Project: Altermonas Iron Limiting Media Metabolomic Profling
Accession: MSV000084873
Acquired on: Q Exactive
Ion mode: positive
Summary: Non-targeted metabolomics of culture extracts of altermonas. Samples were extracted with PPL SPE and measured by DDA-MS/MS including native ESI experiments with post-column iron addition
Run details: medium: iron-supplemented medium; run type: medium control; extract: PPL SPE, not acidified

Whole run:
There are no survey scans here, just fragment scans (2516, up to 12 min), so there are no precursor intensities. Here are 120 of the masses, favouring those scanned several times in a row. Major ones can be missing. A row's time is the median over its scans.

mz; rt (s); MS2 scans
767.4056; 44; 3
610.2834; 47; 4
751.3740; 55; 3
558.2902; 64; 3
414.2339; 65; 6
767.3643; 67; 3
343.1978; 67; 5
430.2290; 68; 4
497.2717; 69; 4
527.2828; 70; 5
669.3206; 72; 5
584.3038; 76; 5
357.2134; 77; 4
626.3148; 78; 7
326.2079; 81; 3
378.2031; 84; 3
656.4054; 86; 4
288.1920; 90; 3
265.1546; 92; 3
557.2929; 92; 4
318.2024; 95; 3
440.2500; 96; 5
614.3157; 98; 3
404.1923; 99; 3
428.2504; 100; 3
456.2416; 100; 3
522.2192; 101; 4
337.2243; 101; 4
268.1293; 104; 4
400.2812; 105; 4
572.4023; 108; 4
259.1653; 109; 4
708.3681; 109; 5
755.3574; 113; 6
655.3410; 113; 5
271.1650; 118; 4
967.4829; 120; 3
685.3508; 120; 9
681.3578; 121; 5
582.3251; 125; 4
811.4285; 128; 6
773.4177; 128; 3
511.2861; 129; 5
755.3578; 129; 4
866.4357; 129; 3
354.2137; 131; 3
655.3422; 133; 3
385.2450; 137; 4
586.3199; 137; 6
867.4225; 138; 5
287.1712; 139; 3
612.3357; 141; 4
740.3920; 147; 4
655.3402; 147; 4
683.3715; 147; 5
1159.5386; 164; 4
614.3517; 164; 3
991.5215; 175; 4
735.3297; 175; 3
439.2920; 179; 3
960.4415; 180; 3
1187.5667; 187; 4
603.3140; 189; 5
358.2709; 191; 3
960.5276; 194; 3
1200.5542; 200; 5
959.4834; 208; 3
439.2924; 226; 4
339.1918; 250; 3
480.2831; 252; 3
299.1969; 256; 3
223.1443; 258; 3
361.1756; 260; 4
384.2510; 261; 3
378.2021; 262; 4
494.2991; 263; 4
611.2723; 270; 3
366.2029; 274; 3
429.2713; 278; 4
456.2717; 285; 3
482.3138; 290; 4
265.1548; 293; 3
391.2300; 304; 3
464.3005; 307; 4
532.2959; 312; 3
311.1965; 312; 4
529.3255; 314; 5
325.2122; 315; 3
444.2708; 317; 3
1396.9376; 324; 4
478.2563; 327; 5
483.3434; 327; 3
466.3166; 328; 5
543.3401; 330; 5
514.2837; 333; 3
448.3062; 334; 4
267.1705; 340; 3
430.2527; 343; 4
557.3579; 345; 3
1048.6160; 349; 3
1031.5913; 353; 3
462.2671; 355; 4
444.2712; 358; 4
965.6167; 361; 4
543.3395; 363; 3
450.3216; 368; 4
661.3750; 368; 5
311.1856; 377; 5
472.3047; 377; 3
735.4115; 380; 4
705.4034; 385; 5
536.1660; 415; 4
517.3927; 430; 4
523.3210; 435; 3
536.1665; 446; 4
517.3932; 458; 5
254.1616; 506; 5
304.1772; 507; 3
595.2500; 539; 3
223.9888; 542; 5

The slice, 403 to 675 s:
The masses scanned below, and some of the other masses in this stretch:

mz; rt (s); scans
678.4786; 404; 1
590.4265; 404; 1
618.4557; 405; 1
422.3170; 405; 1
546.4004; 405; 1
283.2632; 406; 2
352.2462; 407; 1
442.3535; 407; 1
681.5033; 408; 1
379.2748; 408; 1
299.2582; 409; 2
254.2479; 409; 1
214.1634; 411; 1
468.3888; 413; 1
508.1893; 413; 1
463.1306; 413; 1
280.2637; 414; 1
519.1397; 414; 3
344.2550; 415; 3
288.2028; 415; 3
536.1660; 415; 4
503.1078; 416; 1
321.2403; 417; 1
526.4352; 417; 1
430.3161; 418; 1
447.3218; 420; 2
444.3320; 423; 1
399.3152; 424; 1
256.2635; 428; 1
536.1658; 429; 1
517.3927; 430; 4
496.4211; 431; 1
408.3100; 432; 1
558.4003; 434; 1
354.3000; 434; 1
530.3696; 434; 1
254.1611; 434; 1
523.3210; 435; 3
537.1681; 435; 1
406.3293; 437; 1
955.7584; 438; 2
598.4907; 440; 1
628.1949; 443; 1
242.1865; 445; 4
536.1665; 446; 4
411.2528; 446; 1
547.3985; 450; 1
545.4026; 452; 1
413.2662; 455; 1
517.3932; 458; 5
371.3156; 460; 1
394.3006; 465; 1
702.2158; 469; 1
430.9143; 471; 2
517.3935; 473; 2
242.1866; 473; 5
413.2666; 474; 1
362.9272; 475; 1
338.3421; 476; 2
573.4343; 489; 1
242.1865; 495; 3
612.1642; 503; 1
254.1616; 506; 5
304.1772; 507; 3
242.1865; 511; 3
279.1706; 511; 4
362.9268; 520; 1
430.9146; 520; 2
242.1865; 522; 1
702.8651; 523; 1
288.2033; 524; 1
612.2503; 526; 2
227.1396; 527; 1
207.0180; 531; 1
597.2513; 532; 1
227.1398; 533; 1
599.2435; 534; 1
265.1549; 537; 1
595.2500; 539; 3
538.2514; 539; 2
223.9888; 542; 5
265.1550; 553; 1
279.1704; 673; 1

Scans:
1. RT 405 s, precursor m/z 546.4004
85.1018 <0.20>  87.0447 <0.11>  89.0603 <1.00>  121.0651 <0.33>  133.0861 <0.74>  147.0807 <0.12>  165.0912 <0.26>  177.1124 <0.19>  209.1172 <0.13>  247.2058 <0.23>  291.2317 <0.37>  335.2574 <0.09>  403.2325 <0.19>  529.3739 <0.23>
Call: [M+NH4]+ of C29H52O8; a weak lead is CCCCCCCCCc1ccc(OCCOCCOCCOCCOCCOCCOCCO)cc1 or something close to it. Estimated probability 0.52.
Fragment ions: 529.3739: C29H53O8+; 403.2325: C20H35O8+; 291.2317: C19H31O2+; 247.2058: C17H27O+; 209.1172: C12H17O3+; 165.0912: C10H13O2+; 147.0807: C10H11O+; 121.0651: C8H9O+; 87.0447: C4H7O2+; 85.1018: C6H13+
Ranked candidates for C29H52O8 [M+NH4]+: CCCCCCCCCc1ccc(OCCOCCOCCOCCOCCOCCOCCO)cc1, p=22%; CCCCCCC(C)(C)c1ccc(OCCOCCOCCOCCOCCOCCOCCO)cc1, p=18%; not listed, p=60%

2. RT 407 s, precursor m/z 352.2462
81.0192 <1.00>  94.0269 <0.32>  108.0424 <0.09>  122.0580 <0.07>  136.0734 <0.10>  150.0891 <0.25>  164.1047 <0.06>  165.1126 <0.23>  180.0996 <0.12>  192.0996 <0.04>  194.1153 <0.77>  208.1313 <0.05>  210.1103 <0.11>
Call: Ion C18H35NNaO4+, likely [M+Na]+ of C18H35NO4; structure open. Estimated probability 0.77.
Fragment ions: 210.1103: C9H17NNaO3+; 208.1313: C10H19NNaO2+; 194.1153: C9H17NNaO2+; 192.0996: C9H15NNaO2+; 180.0996: C8H15NNaO2+; 165.1126: C7H17O4+; 164.1047: C8H15NNaO+; 150.0891: C7H13NNaO+; 136.0734: C6H11NNaO+; 122.0580: C5H9NNaO+; 108.0424: C4H7NNaO+; 94.0269: C3H5NNaO+
Ranked candidates for C18H35NO4 [M+Na]+: CCCCCCCCC1OOC(CCCCCCCC(N)=O)O1 (in silico), p=19%; not listed, p=81%

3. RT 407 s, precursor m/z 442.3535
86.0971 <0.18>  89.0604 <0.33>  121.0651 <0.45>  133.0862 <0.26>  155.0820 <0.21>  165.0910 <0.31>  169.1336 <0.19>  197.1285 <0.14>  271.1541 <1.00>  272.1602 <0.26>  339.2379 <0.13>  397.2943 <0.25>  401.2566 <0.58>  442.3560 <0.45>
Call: The ion is C25H48NO5+. This scan alone may not settle the call. Estimated probability 0.94.
Fragment ions: 442.3560: C25H48NO5+ (precursor); 397.2943: C23H41O5+; 271.1541: C14H23O5+; 165.0910: C10H13O2+; 121.0651: C8H9O+

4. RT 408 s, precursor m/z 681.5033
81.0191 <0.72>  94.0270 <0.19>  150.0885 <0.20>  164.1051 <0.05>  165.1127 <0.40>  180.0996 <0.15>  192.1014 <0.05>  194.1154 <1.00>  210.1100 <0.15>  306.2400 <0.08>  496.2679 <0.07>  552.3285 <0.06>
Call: Comes out with scan 2, and together they fit one molecule, C18H35NO4, as [M+Na]+ there and [2M+Na]+ here. That would make the ion C36H70N2NaO8+.
Fragment ions: 306.2400: C17H33NNaO2+; 210.1100: C9H17NNaO3+; 194.1154: C9H17NNaO2+; 192.1014: C11H14NO2+; 180.0996: C8H15NNaO2+; 165.1127: C7H17O4+; 164.1051: C8H15NNaO+; 150.0885: C7H13NNaO+; 94.0270: C3H5NNaO+

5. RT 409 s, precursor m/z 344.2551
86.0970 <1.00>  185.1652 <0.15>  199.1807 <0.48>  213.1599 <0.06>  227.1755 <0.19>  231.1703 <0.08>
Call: [M+H]+ of C17H33N3O4; a weak lead is Val-Leu-Ile, CCC(C)C(NC(=O)C(CC(C)C)NC(=O)C(N)C(C)C)C(=O)O or something close to it. Estimated probability 0.51. Likely class: Polypeptides.
Fragment ions: 231.1703: C11H23N2O3+; 227.1755: C12H23N2O2+; 213.1599: C11H21N2O2+; 199.1807: C11H23N2O+; 185.1652: C10H21N2O+; 86.0970: C5H12N+

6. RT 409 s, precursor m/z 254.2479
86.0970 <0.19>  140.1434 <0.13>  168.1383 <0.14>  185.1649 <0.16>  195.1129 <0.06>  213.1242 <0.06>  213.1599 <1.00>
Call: By mass alone: 168.1383 C10H18NO+, 140.1434 C9H18N+, 86.0970 C5H12N+. Often a marker: 86.0970 (leucine or isoleucine immonium); isomers are possible.

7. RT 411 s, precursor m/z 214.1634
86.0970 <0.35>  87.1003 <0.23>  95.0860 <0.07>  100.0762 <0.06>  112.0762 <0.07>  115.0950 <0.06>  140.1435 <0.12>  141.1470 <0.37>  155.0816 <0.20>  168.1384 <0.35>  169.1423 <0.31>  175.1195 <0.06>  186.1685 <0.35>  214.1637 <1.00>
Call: Mass differences fit CO to 186.1685, CH3NO to 169.1423. By mass alone: 140.1435 C9H18N+, 95.0860 C7H11+, 86.0970 C5H12N+. Often a marker: 86.0970 (leucine or isoleucine immonium); isomers are possible.

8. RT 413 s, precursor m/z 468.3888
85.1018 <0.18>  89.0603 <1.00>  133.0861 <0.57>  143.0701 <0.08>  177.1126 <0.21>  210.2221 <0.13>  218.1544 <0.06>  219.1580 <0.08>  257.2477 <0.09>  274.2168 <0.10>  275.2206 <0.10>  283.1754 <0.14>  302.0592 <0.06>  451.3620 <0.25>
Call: [M+NH4]+ of C24H50O7; a weak lead is Hexaethylene glycol monododecyl ether, CCCCCCCCCCCCOCCOCCOCCOCCOCCOCCO or something close to it. Estimated probability 0.51.
Fragment ions: 451.3620: C24H51O7+; 283.1754: C12H27O7+; 257.2477: C16H33O2+; 218.1544: C14H20NO+; 210.2221: C14H28N+; 143.0701: C7H11O3+; 85.1018: C6H13+

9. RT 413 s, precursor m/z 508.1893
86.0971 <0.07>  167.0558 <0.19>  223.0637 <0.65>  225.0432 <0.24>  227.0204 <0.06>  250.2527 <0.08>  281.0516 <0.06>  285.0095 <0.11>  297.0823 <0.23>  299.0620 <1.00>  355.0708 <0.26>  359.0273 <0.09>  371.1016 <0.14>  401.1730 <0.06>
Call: Reads as siloxane background ion. Estimated probability 0.95.

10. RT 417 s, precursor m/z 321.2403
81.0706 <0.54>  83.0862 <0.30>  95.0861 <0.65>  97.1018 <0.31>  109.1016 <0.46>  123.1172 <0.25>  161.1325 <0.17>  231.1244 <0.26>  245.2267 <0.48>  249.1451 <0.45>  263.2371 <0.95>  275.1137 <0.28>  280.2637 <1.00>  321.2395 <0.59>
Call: By mass alone: 123.1172 C9H15+, 109.1016 C8H13+, 97.1018 C7H13+, 95.0861 C7H11+, 83.0862 C6H11+, 81.0706 C6H9+.

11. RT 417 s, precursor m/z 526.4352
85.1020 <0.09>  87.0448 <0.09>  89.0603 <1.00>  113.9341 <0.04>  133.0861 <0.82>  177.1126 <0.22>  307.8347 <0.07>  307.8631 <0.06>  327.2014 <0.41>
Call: By mass alone: 133.0861 C6H13O3+, 89.0603 C4H9O2+, 87.0448 C4H7O2+, 85.1020 C6H13+. Often a marker: 133.0861 (polyethylene glycol unit), 89.0603 (polyethylene glycol unit); isomers are possible.

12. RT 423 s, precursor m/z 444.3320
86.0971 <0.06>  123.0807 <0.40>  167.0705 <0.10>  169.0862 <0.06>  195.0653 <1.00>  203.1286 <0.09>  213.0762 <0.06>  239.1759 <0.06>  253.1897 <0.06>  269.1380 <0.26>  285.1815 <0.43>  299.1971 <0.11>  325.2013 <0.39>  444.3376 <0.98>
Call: By mass alone: 123.0807 C8H11O+, 86.0971 C5H12N+.

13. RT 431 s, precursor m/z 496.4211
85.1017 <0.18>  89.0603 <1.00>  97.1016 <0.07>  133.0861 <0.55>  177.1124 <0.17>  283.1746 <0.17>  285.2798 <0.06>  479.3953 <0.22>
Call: [M+NH4]+ of C26H54O7; a weak lead is 3,6,9,12,15,18-Hexaoxadotriacontan-1-ol, CCCCCCCCCCCCCCOCCOCCOCCOCCOCCOCCO or something close to it. Estimated probability 0.59. Likely class: Organooxygen compounds.
Fragment ions: 479.3953: C26H55O7+; 283.1746: C12H27O7+; 97.1016: C7H13+; 85.1017: C6H13+

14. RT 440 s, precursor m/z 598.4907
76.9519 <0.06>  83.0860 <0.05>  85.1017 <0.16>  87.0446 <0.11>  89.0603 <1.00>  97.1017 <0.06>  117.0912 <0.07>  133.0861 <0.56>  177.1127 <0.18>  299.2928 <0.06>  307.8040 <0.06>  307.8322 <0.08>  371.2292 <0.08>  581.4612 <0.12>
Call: [M+NH4]+ of C31H64O9; a weak lead is CCCCCCCCCCCCCCCOCCOCCOCCOCCOCCOCCOCCOCCO or something close to it. Estimated probability 0.67.
Fragment ions: 581.4612: C31H65O9+; 371.2292: C16H35O9+; 117.0912: C6H13O2+; 97.1017: C7H13+; 87.0446: C4H7O2+; 85.1017: C6H13+; 83.0860: C6H11+

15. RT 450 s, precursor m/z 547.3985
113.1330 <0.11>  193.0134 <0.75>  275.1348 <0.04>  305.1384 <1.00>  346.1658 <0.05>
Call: Ion C33H55O6+, likely [M+H]+ of C33H54O6; structure open. Estimated probability 0.99. Likely class: Benzene and substituted derivatives.
Fragment ions: 305.1384: C17H21O5+; 193.0134: C9H5O5+; 113.1330: C8H17+

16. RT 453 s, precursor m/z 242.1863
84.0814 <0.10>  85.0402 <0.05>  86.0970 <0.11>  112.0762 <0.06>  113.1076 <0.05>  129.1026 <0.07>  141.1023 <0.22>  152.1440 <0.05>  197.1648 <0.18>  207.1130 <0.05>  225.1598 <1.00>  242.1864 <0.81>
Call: Ion C12H24N3O2+, likely [M+H]+ of C12H23N3O2; structure open. Estimated probability 0.73.
Fragment ions: 242.1864: C12H24N3O2+ (precursor); 225.1598: C12H21N2O2+; 197.1648: C11H21N2O+; 152.1440: C10H18N+; 141.1023: C7H13N2O+; 129.1026: C6H13N2O+; 113.1076: C6H13N2+; 112.0762: C6H10NO+; 86.0970: C5H12N+; 85.0402: C3H5N2O+; 84.0814: C5H10N+
Ranked candidates for C12H23N3O2 [M+H]+: 3-(4-aminobutyl)-6-(2-methylpropyl)piperazine-2,5-dione, CC(C)CC1NC(=O)C(CCCCN)NC1=O, p=23%; 3-(4-aminobutyl)-6-[(2S)-butan-2-yl]piperazine-2,5-dione, CCC(C)C1NC(=O)C(CCCCN)NC1=O (in silico), p=10%; not listed, p=67%

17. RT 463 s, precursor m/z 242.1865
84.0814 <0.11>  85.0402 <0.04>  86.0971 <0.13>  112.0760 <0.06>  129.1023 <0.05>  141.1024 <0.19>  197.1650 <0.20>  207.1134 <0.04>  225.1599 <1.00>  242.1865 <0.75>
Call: Ion C12H24N3O2+, likely [M+H]+ of C12H23N3O2; structure open. Estimated probability 0.73.
Fragment ions: 242.1865: C12H24N3O2+ (precursor); 225.1599: C12H21N2O2+; 197.1650: C11H21N2O+; 141.1024: C7H13N2O+; 129.1023: C6H13N2O+; 112.0760: C6H10NO+; 86.0971: C5H12N+; 85.0402: C3H5N2O+; 84.0814: C5H10N+
Ranked candidates for C12H23N3O2 [M+H]+: 3-(4-aminobutyl)-6-(2-methylpropyl)piperazine-2,5-dione, CC(C)CC1NC(=O)C(CCCCN)NC1=O, p=23%; 3-(4-aminobutyl)-6-[(2S)-butan-2-yl]piperazine-2,5-dione, CCC(C)C1NC(=O)C(CCCCN)NC1=O (in silico), p=10%; not listed, p=67%

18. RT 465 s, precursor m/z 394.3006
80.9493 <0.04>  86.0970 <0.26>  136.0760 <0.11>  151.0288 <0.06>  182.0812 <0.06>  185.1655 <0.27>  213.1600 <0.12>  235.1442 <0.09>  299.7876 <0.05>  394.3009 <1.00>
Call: By mass alone: 136.0760 C8H10NO+, 86.0970 C5H12N+. Often a marker: 136.0760 (tyrosine immonium), 86.0970 (leucine or isoleucine immonium); isomers are possible.

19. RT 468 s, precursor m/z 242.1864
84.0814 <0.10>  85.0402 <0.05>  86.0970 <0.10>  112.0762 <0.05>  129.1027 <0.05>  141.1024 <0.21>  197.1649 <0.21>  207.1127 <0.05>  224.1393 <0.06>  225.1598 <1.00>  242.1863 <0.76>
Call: Ion C12H24N3O2+, likely [M+H]+ of C12H23N3O2; structure open. Estimated probability 0.73.
Fragment ions: 242.1863: C12H24N3O2+ (precursor); 225.1598: C12H21N2O2+; 197.1649: C11H21N2O+; 141.1024: C7H13N2O+; 129.1027: C6H13N2O+; 112.0762: C6H10NO+; 86.0970: C5H12N+; 85.0402: C3H5N2O+; 84.0814: C5H10N+
Ranked candidates for C12H23N3O2 [M+H]+: 3-(4-aminobutyl)-6-(2-methylpropyl)piperazine-2,5-dione, CC(C)CC1NC(=O)C(CCCCN)NC1=O, p=23%; 3-(4-aminobutyl)-6-[(2S)-butan-2-yl]piperazine-2,5-dione, CCC(C)C1NC(=O)C(CCCCN)NC1=O (in silico), p=10%; not listed, p=67%

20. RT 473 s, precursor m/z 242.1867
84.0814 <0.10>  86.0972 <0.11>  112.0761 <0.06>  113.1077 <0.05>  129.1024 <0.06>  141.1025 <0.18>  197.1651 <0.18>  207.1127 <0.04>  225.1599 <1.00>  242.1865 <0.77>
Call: Ion C12H24N3O2+, likely [M+H]+ of C12H23N3O2; structure open. Estimated probability 0.74.
Fragment ions: 242.1865: C12H24N3O2+ (precursor); 225.1599: C12H21N2O2+; 197.1651: C11H21N2O+; 141.1025: C7H13N2O+; 129.1024: C6H13N2O+; 113.1077: C6H13N2+; 112.0761: C6H10NO+; 86.0972: C5H12N+; 84.0814: C5H10N+
Ranked candidates for C12H23N3O2 [M+H]+: 3-(4-aminobutyl)-6-(2-methylpropyl)piperazine-2,5-dione, CC(C)CC1NC(=O)C(CCCCN)NC1=O, p=23%; 3-(4-aminobutyl)-6-[(2S)-butan-2-yl]piperazine-2,5-dione, CCC(C)C1NC(=O)C(CCCCN)NC1=O (in silico), p=10%; not listed, p=67%

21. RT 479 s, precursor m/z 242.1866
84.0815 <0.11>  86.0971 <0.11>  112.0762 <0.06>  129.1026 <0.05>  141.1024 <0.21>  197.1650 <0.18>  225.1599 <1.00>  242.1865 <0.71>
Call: Ion C12H24N3O2+, likely [M+H]+ of C12H23N3O2; structure open. Estimated probability 0.73.
Fragment ions: 242.1865: C12H24N3O2+ (precursor); 225.1599: C12H21N2O2+; 197.1650: C11H21N2O+; 141.1024: C7H13N2O+; 129.1026: C6H13N2O+; 112.0762: C6H10NO+; 86.0971: C5H12N+; 84.0815: C5H10N+
Ranked candidates for C12H23N3O2 [M+H]+: 3-(4-aminobutyl)-6-(2-methylpropyl)piperazine-2,5-dione, CC(C)CC1NC(=O)C(CCCCN)NC1=O, p=23%; 3-(4-aminobutyl)-6-[(2S)-butan-2-yl]piperazine-2,5-dione, CCC(C)C1NC(=O)C(CCCCN)NC1=O (in silico), p=10%; not listed, p=67%

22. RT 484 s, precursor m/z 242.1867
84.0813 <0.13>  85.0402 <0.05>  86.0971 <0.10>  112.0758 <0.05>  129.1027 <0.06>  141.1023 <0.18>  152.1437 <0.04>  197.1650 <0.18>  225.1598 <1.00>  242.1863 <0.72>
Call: Ion C12H24N3O2+, likely [M+H]+ of C12H23N3O2; structure open. Estimated probability 0.73.
Fragment ions: 242.1863: C12H24N3O2+ (precursor); 225.1598: C12H21N2O2+; 197.1650: C11H21N2O+; 152.1437: C10H18N+; 141.1023: C7H13N2O+; 129.1027: C6H13N2O+; 112.0758: C6H10NO+; 86.0971: C5H12N+; 85.0402: C3H5N2O+; 84.0813: C5H10N+
Ranked candidates for C12H23N3O2 [M+H]+: 3-(4-aminobutyl)-6-(2-methylpropyl)piperazine-2,5-dione, CC(C)CC1NC(=O)C(CCCCN)NC1=O, p=23%; 3-(4-aminobutyl)-6-[(2S)-butan-2-yl]piperazine-2,5-dione, CCC(C)C1NC(=O)C(CCCCN)NC1=O (in silico), p=10%; not listed, p=67%

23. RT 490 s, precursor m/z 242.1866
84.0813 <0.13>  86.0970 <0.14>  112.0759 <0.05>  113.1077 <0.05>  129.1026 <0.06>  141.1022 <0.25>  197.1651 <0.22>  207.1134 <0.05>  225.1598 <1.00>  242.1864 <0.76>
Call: Ion C12H24N3O2+, likely [M+H]+ of C12H23N3O2; structure open. Estimated probability 0.73.
Fragment ions: 242.1864: C12H24N3O2+ (precursor); 225.1598: C12H21N2O2+; 197.1651: C11H21N2O+; 141.1022: C7H13N2O+; 129.1026: C6H13N2O+; 113.1077: C6H13N2+; 112.0759: C6H10NO+; 86.0970: C5H12N+; 84.0813: C5H10N+
Ranked candidates for C12H23N3O2 [M+H]+: 3-(4-aminobutyl)-6-(2-methylpropyl)piperazine-2,5-dione, CC(C)CC1NC(=O)C(CCCCN)NC1=O, p=23%; 3-(4-aminobutyl)-6-[(2S)-butan-2-yl]piperazine-2,5-dione, CCC(C)C1NC(=O)C(CCCCN)NC1=O (in silico), p=10%; not listed, p=67%

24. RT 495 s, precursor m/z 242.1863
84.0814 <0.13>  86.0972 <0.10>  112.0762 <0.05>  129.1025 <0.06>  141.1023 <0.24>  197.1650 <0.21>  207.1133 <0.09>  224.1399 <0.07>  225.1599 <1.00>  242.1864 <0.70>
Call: Ion C12H24N3O2+, likely [M+H]+ of C12H23N3O2; structure open. Estimated probability 0.73.
Fragment ions: 242.1864: C12H24N3O2+ (precursor); 225.1599: C12H21N2O2+; 197.1650: C11H21N2O+; 141.1023: C7H13N2O+; 129.1025: C6H13N2O+; 112.0762: C6H10NO+; 86.0972: C5H12N+; 84.0814: C5H10N+
Ranked candidates for C12H23N3O2 [M+H]+: 3-(4-aminobutyl)-6-(2-methylpropyl)piperazine-2,5-dione, CC(C)CC1NC(=O)C(CCCCN)NC1=O, p=23%; 3-(4-aminobutyl)-6-[(2S)-butan-2-yl]piperazine-2,5-dione, CCC(C)C1NC(=O)C(CCCCN)NC1=O (in silico), p=10%; not listed, p=67%

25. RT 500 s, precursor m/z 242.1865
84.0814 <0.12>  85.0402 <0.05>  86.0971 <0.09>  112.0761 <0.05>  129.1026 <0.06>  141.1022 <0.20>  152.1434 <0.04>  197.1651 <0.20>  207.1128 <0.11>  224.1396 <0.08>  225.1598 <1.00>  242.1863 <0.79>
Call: Ion C12H24N3O2+, likely [M+H]+ of C12H23N3O2; structure open. Estimated probability 0.73.
Fragment ions: 242.1863: C12H24N3O2+ (precursor); 225.1598: C12H21N2O2+; 197.1651: C11H21N2O+; 152.1434: C10H18N+; 141.1022: C7H13N2O+; 129.1026: C6H13N2O+; 112.0761: C6H10NO+; 86.0971: C5H12N+; 85.0402: C3H5N2O+; 84.0814: C5H10N+
Ranked candidates for C12H23N3O2 [M+H]+: 3-(4-aminobutyl)-6-(2-methylpropyl)piperazine-2,5-dione, CC(C)CC1NC(=O)C(CCCCN)NC1=O, p=23%; 3-(4-aminobutyl)-6-[(2S)-butan-2-yl]piperazine-2,5-dione, CCC(C)C1NC(=O)C(CCCCN)NC1=O (in silico), p=10%; not listed, p=67%

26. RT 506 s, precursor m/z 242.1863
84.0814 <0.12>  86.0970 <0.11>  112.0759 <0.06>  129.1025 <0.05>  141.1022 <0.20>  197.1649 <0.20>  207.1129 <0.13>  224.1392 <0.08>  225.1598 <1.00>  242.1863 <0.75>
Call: Ion C12H24N3O2+, likely [M+H]+ of C12H23N3O2; structure open. Estimated probability 0.73.
Fragment ions: 242.1863: C12H24N3O2+ (precursor); 225.1598: C12H21N2O2+; 197.1649: C11H21N2O+; 141.1022: C7H13N2O+; 129.1025: C6H13N2O+; 112.0759: C6H10NO+; 86.0970: C5H12N+; 84.0814: C5H10N+
Ranked candidates for C12H23N3O2 [M+H]+: 3-(4-aminobutyl)-6-(2-methylpropyl)piperazine-2,5-dione, CC(C)CC1NC(=O)C(CCCCN)NC1=O, p=23%; 3-(4-aminobutyl)-6-[(2S)-butan-2-yl]piperazine-2,5-dione, CCC(C)C1NC(=O)C(CCCCN)NC1=O (in silico), p=10%; not listed, p=67%

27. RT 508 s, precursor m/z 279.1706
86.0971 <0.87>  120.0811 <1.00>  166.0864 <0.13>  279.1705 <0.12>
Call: The ion is C15H23N2O3+. Possibly formed in the source. Estimated probability 1.00.
Fragment ions: 279.1705: C15H23N2O3+ (precursor); 166.0864: C9H12NO2+; 120.0811: C8H10N+; 86.0971: C5H12N+

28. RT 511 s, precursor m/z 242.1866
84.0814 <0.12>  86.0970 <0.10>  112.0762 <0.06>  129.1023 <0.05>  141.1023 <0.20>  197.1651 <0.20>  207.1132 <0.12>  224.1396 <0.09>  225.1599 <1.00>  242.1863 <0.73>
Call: Ion C12H24N3O2+, likely [M+H]+ of C12H23N3O2; structure open. Estimated probability 0.73.
Fragment ions: 242.1863: C12H24N3O2+ (precursor); 225.1599: C12H21N2O2+; 197.1651: C11H21N2O+; 141.1023: C7H13N2O+; 129.1023: C6H13N2O+; 112.0762: C6H10NO+; 86.0970: C5H12N+; 84.0814: C5H10N+
Ranked candidates for C12H23N3O2 [M+H]+: 3-(4-aminobutyl)-6-(2-methylpropyl)piperazine-2,5-dione, CC(C)CC1NC(=O)C(CCCCN)NC1=O, p=23%; 3-(4-aminobutyl)-6-[(2S)-butan-2-yl]piperazine-2,5-dione, CCC(C)C1NC(=O)C(CCCCN)NC1=O (in silico), p=10%; not listed, p=67%

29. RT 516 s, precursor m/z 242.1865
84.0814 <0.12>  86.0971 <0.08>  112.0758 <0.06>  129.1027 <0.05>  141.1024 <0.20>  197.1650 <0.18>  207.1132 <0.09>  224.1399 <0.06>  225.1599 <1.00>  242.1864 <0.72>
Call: Ion C12H24N3O2+, likely [M+H]+ of C12H23N3O2; structure open. Estimated probability 0.73.
Fragment ions: 242.1864: C12H24N3O2+ (precursor); 225.1599: C12H21N2O2+; 197.1650: C11H21N2O+; 141.1024: C7H13N2O+; 129.1027: C6H13N2O+; 112.0758: C6H10NO+; 86.0971: C5H12N+; 84.0814: C5H10N+
Ranked candidates for C12H23N3O2 [M+H]+: 3-(4-aminobutyl)-6-(2-methylpropyl)piperazine-2,5-dione, CC(C)CC1NC(=O)C(CCCCN)NC1=O, p=23%; 3-(4-aminobutyl)-6-[(2S)-butan-2-yl]piperazine-2,5-dione, CCC(C)C1NC(=O)C(CCCCN)NC1=O (in silico), p=10%; not listed, p=67%

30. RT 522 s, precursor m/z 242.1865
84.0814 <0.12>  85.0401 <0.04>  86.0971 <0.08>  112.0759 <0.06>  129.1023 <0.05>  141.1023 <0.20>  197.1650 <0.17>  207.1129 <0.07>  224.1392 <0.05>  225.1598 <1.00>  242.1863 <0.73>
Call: Ion C12H24N3O2+, likely [M+H]+ of C12H23N3O2; structure open. Estimated probability 0.73.
Fragment ions: 242.1863: C12H24N3O2+ (precursor); 225.1598: C12H21N2O2+; 197.1650: C11H21N2O+; 141.1023: C7H13N2O+; 129.1023: C6H13N2O+; 112.0759: C6H10NO+; 86.0971: C5H12N+; 85.0401: C3H5N2O+; 84.0814: C5H10N+
Ranked candidates for C12H23N3O2 [M+H]+: 3-(4-aminobutyl)-6-(2-methylpropyl)piperazine-2,5-dione, CC(C)CC1NC(=O)C(CCCCN)NC1=O, p=23%; 3-(4-aminobutyl)-6-[(2S)-butan-2-yl]piperazine-2,5-dione, CCC(C)C1NC(=O)C(CCCCN)NC1=O (in silico), p=10%; not listed, p=67%

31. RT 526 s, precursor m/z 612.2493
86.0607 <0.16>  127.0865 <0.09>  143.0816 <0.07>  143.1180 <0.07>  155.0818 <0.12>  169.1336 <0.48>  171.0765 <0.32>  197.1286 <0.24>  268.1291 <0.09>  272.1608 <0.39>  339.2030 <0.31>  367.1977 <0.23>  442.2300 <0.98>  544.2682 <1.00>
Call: By mass alone: 171.0765 C7H11N2O3+, 169.1336 C9H17N2O+, 155.0818 C7H11N2O2+, 143.1180 C7H15N2O+, 143.0816 C6H11N2O2+, 127.0865 C6H11N2O+, 86.0607 C4H8NO+.

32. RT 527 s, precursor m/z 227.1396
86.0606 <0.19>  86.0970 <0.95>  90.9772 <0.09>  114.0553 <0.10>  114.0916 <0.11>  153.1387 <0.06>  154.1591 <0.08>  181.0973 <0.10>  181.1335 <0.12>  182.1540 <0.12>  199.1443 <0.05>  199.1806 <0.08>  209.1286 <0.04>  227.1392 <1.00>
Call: Ion C11H19N2O3+, likely [M+H]+ of C11H18N2O3; structure open. Estimated probability 0.86.
Fragment ions: 227.1392: C11H19N2O3+ (precursor); 209.1286: C11H17N2O2+; 199.1443: C10H19N2O2+; 181.1335: C10H17N2O+; 181.0973: C9H13N2O2+; 153.1387: C9H17N2+; 114.0916: C6H12NO+; 114.0553: C5H8NO2+; 86.0970: C5H12N+; 86.0606: C4H8NO+
Ranked candidates for C11H18N2O3 [M+H]+: cyclo(L-Leu-L-4-Hyp), CC(C)CC1NC(=O)C2CC(O)CN2C1=O, p=15%; CC(C)CC1NC(=O)C2C(O)CCN2C1=O, p=11%; CCC(C)C1NC(=O)C2CC(O)CN2C1=O, p=6%; CCC(C)C1NC(=O)C2C(O)CCN2C1=O, p=4%; CC(C)CC1N=C(O)C2CCC(O)N2C1=O, p=3%; not listed, p=61%

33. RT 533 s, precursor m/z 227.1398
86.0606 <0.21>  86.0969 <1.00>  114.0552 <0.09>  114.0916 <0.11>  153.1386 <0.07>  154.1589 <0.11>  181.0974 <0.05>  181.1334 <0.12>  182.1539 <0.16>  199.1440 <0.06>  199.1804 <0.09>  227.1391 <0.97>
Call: Ion C11H19N2O3+, likely [M+H]+ of C11H18N2O3; structure open. Estimated probability 0.86. Likely class: Carboxylic acids and derivatives.
Fragment ions: 227.1391: C11H19N2O3+ (precursor); 199.1440: C10H19N2O2+; 181.1334: C10H17N2O+; 181.0974: C9H13N2O2+; 153.1386: C9H17N2+; 114.0916: C6H12NO+; 114.0552: C5H8NO2+; 86.0969: C5H12N+; 86.0606: C4H8NO+
Ranked candidates for C11H18N2O3 [M+H]+: cyclo(L-Leu-L-4-Hyp), CC(C)CC1NC(=O)C2CC(O)CN2C1=O, p=15%; CC(C)CC1NC(=O)C2C(O)CCN2C1=O, p=11%; CCC(C)C1NC(=O)C2CC(O)CN2C1=O, p=6%; CCC(C)C1NC(=O)C2C(O)CCN2C1=O, p=4%; CC(C)CC1N=C(O)C2CCC(O)N2C1=O, p=3%; not listed, p=61%

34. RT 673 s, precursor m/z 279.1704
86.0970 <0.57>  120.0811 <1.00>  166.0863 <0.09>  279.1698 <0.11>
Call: [M+H]+ of C15H22N2O3; a weak lead is H-Phe-Leu-OH, CC(C)CC(NC(=O)C(N)Cc1ccccc1)C(=O)O or something close to it. Estimated probability 0.55. Likely class: Carboxylic acids and derivatives.
Fragment ions: 279.1698: C15H23N2O3+ (precursor); 166.0863: C9H12NO2+; 120.0811: C8H10N+; 86.0970: C5H12N+

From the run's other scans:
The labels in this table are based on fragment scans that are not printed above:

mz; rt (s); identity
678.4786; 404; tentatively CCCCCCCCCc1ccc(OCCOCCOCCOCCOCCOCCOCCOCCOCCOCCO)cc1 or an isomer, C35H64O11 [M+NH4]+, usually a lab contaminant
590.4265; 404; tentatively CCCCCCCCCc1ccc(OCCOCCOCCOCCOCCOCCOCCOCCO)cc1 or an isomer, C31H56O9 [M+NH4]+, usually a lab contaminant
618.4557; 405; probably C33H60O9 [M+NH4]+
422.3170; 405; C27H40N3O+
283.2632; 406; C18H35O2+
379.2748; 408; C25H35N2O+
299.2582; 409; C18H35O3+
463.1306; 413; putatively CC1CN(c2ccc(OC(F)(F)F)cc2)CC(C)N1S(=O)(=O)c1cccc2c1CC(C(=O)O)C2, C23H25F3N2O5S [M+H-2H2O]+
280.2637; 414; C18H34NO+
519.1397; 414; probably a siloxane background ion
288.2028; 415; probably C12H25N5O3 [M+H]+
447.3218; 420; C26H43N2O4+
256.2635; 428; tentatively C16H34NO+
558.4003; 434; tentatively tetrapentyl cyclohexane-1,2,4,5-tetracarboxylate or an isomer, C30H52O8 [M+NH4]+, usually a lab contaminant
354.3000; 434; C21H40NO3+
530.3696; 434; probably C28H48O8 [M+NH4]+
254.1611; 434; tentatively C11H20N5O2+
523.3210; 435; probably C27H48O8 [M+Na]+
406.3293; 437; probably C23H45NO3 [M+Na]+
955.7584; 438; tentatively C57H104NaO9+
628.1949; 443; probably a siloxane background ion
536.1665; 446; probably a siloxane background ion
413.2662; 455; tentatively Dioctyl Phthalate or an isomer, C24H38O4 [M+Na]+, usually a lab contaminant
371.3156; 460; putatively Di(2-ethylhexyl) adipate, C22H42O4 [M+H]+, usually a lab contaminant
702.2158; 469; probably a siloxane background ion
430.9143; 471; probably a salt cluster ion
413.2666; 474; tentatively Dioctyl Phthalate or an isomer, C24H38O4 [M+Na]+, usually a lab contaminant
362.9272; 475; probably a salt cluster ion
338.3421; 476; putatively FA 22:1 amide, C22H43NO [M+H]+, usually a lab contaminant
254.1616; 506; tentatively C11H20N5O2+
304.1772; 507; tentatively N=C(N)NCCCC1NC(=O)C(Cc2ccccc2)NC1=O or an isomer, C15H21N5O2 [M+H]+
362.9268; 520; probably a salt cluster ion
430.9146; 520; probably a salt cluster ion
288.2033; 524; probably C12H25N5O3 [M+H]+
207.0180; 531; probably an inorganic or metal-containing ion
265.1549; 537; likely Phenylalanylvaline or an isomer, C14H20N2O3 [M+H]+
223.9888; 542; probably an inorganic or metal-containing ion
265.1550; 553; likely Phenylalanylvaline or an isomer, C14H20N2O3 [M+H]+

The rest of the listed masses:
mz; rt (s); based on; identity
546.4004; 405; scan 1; tentatively CCCCCCCCCc1ccc(OCCOCCOCCOCCOCCOCCOCCO)cc1 or an isomer, C29H52O8 [M+NH4]+, usually a lab contaminant
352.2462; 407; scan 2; probably C18H35NO4 [M+Na]+
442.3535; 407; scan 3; probably C25H48NO5+
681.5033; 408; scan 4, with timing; probably [2M+Na]+ of the molecule that gives 352.2462 (C18H35NO4)
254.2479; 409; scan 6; unlabelled
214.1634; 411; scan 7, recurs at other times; unlabelled (perhaps background, or a peak's tail)
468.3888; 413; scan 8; tentatively Hexaethylene glycol monododecyl ether or an isomer, C24H50O7 [M+NH4]+, usually a lab contaminant
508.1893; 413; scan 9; probably a siloxane background ion
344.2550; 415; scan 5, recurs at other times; tentatively Val-Leu-Ile or an isomer, C17H33N3O4 [M+H]+ (perhaps background, or a peak's tail)
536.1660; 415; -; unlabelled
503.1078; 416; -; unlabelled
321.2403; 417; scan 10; unlabelled
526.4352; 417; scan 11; unlabelled
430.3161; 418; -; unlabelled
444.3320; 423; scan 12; unlabelled
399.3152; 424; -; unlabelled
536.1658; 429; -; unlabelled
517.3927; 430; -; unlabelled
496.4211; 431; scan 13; tentatively 3,6,9,12,15,18-Hexaoxadotriacontan-1-ol or an isomer, C26H54O7 [M+NH4]+, usually a lab contaminant
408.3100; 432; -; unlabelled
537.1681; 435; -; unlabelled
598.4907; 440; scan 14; tentatively CCCCCCCCCCCCCCCOCCOCCOCCOCCOCCOCCOCCOCCO or an isomer, C31H64O9 [M+NH4]+, usually a lab contaminant
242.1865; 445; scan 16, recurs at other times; probably C12H23N3O2 [M+H]+ (perhaps background, or a peak's tail)
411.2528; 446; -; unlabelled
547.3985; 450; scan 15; probably C33H54O6 [M+H]+
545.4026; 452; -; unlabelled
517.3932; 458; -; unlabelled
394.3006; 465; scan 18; unlabelled
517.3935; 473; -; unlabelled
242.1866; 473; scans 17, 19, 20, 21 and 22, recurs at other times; probably C12H23N3O2 [M+H]+ (perhaps background, or a peak's tail)
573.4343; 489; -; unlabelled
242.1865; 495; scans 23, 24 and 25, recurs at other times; probably C12H23N3O2 [M+H]+ (perhaps background, or a peak's tail)
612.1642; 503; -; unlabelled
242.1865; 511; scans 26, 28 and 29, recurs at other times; probably C12H23N3O2 [M+H]+ (perhaps background, or a peak's tail)
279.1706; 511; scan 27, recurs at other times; C15H23N2O3+ (perhaps background, or a peak's tail)
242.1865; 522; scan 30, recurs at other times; probably C12H23N3O2 [M+H]+ (perhaps background, or a peak's tail)
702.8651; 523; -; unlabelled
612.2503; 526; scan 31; unlabelled
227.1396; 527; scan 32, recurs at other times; probably C11H18N2O3 [M+H]+ (perhaps background, or a peak's tail)
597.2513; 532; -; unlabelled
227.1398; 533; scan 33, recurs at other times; probably C11H18N2O3 [M+H]+ (perhaps background, or a peak's tail)
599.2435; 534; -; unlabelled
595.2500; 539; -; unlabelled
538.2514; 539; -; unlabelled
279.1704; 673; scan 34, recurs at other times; tentatively H-Phe-Leu-OH or an isomer, C15H22N2O3 [M+H]+ (perhaps background, or a peak's tail)

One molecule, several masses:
- At 407 s, 2 masses probably come from one molecule, C18H35NO4: 352.2462 [M+Na]+ and 681.5033 [2M+Na]+.